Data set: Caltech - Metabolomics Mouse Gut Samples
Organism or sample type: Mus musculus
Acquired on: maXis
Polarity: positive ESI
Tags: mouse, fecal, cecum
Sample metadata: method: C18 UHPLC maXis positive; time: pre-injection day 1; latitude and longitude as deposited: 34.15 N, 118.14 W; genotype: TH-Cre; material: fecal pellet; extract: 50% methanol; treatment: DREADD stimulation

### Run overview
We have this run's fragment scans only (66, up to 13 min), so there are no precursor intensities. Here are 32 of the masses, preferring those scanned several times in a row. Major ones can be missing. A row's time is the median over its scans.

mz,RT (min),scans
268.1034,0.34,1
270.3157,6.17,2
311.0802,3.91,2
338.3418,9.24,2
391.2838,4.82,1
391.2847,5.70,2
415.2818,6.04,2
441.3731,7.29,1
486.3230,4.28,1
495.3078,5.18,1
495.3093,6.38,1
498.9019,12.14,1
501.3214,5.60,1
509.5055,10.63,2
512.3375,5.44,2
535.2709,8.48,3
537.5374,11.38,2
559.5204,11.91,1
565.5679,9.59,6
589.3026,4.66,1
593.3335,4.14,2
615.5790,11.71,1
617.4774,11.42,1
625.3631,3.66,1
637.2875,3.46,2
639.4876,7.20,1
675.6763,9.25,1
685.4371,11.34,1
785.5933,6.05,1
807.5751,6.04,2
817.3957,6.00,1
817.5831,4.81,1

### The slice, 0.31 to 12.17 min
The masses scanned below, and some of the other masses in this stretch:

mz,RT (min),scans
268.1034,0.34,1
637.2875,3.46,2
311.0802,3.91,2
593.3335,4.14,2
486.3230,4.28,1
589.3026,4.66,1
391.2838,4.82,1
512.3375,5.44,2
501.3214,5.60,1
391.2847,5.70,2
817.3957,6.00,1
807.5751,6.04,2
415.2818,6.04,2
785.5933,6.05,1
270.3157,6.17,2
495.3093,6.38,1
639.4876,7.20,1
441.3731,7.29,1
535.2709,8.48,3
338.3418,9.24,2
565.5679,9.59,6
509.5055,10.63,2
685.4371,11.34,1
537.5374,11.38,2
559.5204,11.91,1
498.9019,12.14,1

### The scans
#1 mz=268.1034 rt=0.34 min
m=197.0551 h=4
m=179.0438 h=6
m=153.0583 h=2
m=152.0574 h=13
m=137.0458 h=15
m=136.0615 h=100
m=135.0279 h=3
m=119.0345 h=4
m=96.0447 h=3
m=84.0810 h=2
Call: [M+H]+ of C10H13N5O4; best candidate, uncertain: Adenosine, Nc1ncnc2c1ncn2C1OC(CO)C(O)C1O. (p = 0.67). Likely class: Purine nucleosides.
Possible structures for C10H13N5O4 [M+H]+ (probability): Adenosine, Nc1ncnc2c1ncn2C1OC(CO)C(O)C1O, p=0.67; other, p=0.33
Assigned peaks: 179.0438 C8H7N2O3+ (loss of C2H7N3O); 152.0574 C7H8N2O2+•; 137.0458 C5H5N4O+; 136.0615 C5H6N5+

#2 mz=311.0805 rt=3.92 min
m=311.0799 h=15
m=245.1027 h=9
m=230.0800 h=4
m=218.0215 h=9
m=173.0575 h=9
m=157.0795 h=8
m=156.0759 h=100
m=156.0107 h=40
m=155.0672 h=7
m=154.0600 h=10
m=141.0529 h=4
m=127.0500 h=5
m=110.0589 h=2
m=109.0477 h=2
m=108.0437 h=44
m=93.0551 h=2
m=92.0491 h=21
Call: Likely Sulfadimethoxine, COc1cc(NS(=O)(=O)c2ccc(N)cc2)nc(OC)n1 (C12H14N4O4S, [M+H]+). (p = 0.79). Likely class: Benzene and substituted derivatives.
Possible structures for C12H14N4O4S [M+H]+ (probability): Sulfadimethoxine, COc1cc(NS(=O)(=O)c2ccc(N)cc2)nc(OC)n1, p=0.79; sulphamoprine, COc1cc(OC)nc(NS(=O)(=O)c2ccc(N)cc2)n1, p=0.09; Sulfadoxine, COc1ncnc(NS(=O)(=O)c2ccc(N)cc2)c1OC, p=0.05; other, p=0.07
Assigned peaks: 311.0799 C12H15N4O4S+ (precursor); 245.1027 C12H13N4O2+ (loss of H2O2S); 218.0215 C6H8N3O4S+ (*S(=O)(=O)Nc1cc(OC)nc(OC)n1); 156.0759 C6H10N3O2+ (*Nc1cc(OC)nc(OC)n1); 156.0107 C6H6NO2S+ (*S(=O)(=O)c1ccc(N)cc1); 154.0600 C6H8N3O2+ (*Nc1cc(OC)nc(OC)n1); 127.0500 C5H7N2O2+; 108.0437 C6H6NO+; 92.0491 C6H6N+ (*c1ccc(N)cc1)

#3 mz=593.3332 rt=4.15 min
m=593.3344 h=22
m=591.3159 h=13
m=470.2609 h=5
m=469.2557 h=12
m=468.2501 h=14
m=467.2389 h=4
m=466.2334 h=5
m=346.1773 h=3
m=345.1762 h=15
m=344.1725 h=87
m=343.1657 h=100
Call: Likely formula C33H44N4O6 ([M+H]+, ion C33H45N4O6+). (p = 0.88). Likely class: Tetrapyrroles and derivatives.
Possible structures for C33H44N4O6 [M+H]+ (probability): CCC1=C(C)C(=O)NC1CC1=NC(=Cc2[nH]c(CC3NC(=O)C(CC)C3C)c(C)c2CCC(=O)O)C(CCC(=O)O)=C1C (in silico), p=0.12; CCC=C(C)C(Cc1[nH]c(C=C2N=C(CC3NC(=O)C(C)=C3CC)C(C)=C2CCC(=O)O)c(CCC(=O)O)c1C)NC=O, p=0.04; other, p=0.84
Assigned peaks: 593.3344 C33H45N4O6+ (precursor); 469.2557 C28H37O6+; 467.2389 C28H35O6+; 344.1725 C22H22N3O+

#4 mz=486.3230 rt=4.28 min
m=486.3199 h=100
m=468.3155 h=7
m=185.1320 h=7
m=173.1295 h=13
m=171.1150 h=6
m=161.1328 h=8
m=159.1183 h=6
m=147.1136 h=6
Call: Ion formula probably C26H48NO5S+. (p = 0.50).
Possible structures for C26H47NO5S [M+H]+ (probability): CC(CCCNCCS(=O)(=O)O)C1CCC2C3C(O)C(O)C4CCCCC4(C)C3CCC12C, p=0.11; other, p=0.89
Assigned peaks: 486.3199 C26H48NO5S+ (precursor); 468.3155 C26H46NO4S+ (loss of H2O); 185.1320 C14H17+; 171.1150 C13H15+; 161.1328 C12H17+

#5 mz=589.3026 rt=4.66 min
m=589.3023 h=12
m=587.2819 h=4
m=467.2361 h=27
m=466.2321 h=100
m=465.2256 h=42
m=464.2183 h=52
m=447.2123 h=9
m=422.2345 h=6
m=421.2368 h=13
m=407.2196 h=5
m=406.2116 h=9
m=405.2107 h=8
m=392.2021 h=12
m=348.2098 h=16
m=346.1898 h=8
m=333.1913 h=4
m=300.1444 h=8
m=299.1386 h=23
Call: Likely formula C33H40N4O6 ([M+H]+, ion C33H41N4O6+). (p = 0.85). Likely class: Tetrapyrroles and derivatives.
Possible structures for C33H40N4O6 [M+H]+ (probability): CC=C1C(=CC2=NC(=Cc3[nH]c(CC4NC(=O)C(CC)=C4C)c(C)c3CCC(=O)O)C(CCC(=O)O)=C2C)NC(=O)C1C (in silico), p=0.13; other, p=0.87
Assigned peaks: 589.3023 C33H41N4O6+ (precursor); 466.2321 C26H32N3O5+; 465.2256 C28H33O6+; 447.2123 C28H31O5+; 406.2116 C24H28N3O3+; 405.2107 C20H29N4O5+; 392.2021 C28H26NO+; 348.2098 C15H30N3O6+; 346.1898 C22H24N3O+; 333.1913 C17H25N4O3+; 299.1386 C17H19N2O3+

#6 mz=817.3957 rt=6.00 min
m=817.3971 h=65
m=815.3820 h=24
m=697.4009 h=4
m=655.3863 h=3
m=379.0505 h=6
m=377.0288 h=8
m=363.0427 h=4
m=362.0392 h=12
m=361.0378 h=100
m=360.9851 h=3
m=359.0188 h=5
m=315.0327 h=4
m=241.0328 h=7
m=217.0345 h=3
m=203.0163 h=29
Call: Likely Betavulgaroside IV, CC1(C)CCC2(C(=O)O)CCC3(C)C(=CCC4C5(C)CCC(OC6OC(C(=O)O)C(O)C(OC(OCC(=O)O)C(O)C(=O)O)C6O)C(C)(C)C5CCC43C)C2C1 or a close isomer (C41H62O15, [M+Na]+). (p = 0.72). Likely class: Prenol lipids.
Assigned peaks: 817.3971 C41H62NaO15+ (precursor); 241.0328 C10H9O7+; 203.0163 C5H8NaO7+

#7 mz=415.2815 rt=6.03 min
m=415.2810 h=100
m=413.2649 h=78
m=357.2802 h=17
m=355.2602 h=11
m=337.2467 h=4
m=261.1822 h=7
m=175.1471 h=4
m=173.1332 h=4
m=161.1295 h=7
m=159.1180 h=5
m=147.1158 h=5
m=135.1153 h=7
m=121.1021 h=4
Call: Composition C24H40NaO4+; not identified further.

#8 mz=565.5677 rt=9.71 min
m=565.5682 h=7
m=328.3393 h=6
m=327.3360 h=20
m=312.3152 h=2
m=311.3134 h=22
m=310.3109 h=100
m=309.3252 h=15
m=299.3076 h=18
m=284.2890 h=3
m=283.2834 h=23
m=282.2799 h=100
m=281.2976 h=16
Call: Likely N-[2-(hexadecanoylamino)ethyl]octadecanamide, CCCCCCCCCCCCCCCCCC(=O)NCCNC(=O)CCCCCCCCCCCCCCC or a close isomer (C36H72N2O2, [M+H]+). (p = 0.73). Likely class: Fatty Acyls.
Assigned peaks: 565.5682 C36H73N2O2+ (precursor); 327.3360 C20H43N2O+; 310.3109 C20H40NO+; 309.3252 C20H41N2+; 282.2799 C18H36NO+

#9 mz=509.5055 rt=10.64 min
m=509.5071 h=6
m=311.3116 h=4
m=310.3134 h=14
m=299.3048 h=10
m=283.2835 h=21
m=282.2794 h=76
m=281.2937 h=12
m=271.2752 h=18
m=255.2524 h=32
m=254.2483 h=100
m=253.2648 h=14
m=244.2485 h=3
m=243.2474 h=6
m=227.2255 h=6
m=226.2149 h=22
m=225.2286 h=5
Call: Tentatively N-[2-(tetradecanoylamino)ethyl]hexadecanamide, CCCCCCCCCCCCCCCC(=O)NCCNC(=O)CCCCCCCCCCCCC or a related isomer (C32H64N2O2, [M+H]+). (p = 0.50). Likely class: Fatty Acyls.
Assigned peaks: 509.5071 C32H65N2O2+ (precursor); 299.3048 C18H39N2O+; 282.2794 C18H36NO+; 281.2937 C18H37N2+; 271.2752 C16H35N2O+; 254.2483 C16H32NO+; 226.2149 C14H28NO+

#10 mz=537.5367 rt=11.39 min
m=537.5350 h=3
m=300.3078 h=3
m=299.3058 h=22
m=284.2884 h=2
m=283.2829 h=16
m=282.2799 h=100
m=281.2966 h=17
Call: Tentatively N-[2-(hexadecanoylamino)ethyl]hexadecanamide, CCCCCCCCCCCCCCCC(=O)NCCNC(=O)CCCCCCCCCCCCCCC or a related isomer (C34H68N2O2, [M+H]+). (p = 0.68). Likely class: Fatty Acyls.
Assigned peaks: 537.5350 C34H69N2O2+ (precursor); 299.3058 C18H39N2O+; 282.2799 C18H36NO+

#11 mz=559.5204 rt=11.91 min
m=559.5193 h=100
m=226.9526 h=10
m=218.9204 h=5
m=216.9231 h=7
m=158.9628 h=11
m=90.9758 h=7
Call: Likely inorganic or metal-containing ion. (p = 0.80)

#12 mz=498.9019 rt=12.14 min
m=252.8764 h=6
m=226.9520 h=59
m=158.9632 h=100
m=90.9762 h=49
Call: Likely salt cluster ion. (p = 0.96)

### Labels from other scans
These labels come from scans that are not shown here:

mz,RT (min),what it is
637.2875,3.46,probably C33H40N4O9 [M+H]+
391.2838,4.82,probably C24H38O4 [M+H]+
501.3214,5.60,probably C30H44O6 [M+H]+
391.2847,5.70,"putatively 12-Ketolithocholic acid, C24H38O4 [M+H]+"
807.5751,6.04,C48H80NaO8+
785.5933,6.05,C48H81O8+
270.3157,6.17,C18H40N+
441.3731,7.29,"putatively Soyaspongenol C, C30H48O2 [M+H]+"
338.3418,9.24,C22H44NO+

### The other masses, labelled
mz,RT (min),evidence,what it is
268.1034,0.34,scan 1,"tentatively Adenosine, C10H13N5O4 [M+H]+"
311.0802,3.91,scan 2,"likely Sulfadimethoxine, C12H14N4O4S [M+H]+, often an added standard"
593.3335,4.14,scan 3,probably C33H44N4O6 [M+H]+
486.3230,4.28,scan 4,tentatively C26H48NO5S+
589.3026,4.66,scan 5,probably C33H40N4O6 [M+H]+
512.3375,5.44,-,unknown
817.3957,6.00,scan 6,"likely Betavulgaroside IV or an isomer, C41H62O15 [M+Na]+"
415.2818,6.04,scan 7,probably C24H40NaO4+
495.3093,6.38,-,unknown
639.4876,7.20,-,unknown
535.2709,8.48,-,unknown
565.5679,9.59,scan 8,"likely N-[2-(hexadecanoylamino)ethyl]octadecanamide or an isomer, C36H72N2O2 [M+H]+, usually a lab contaminant"
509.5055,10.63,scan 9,"tentatively N-[2-(tetradecanoylamino)ethyl]hexadecanamide or an isomer, C32H64N2O2 [M+H]+, usually a lab contaminant"
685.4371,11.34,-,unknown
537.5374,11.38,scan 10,"tentatively N-[2-(hexadecanoylamino)ethyl]hexadecanamide or an isomer, C34H68N2O2 [M+H]+, usually a lab contaminant"
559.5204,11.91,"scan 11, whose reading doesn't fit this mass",unknown
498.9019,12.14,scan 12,probably a salt cluster ion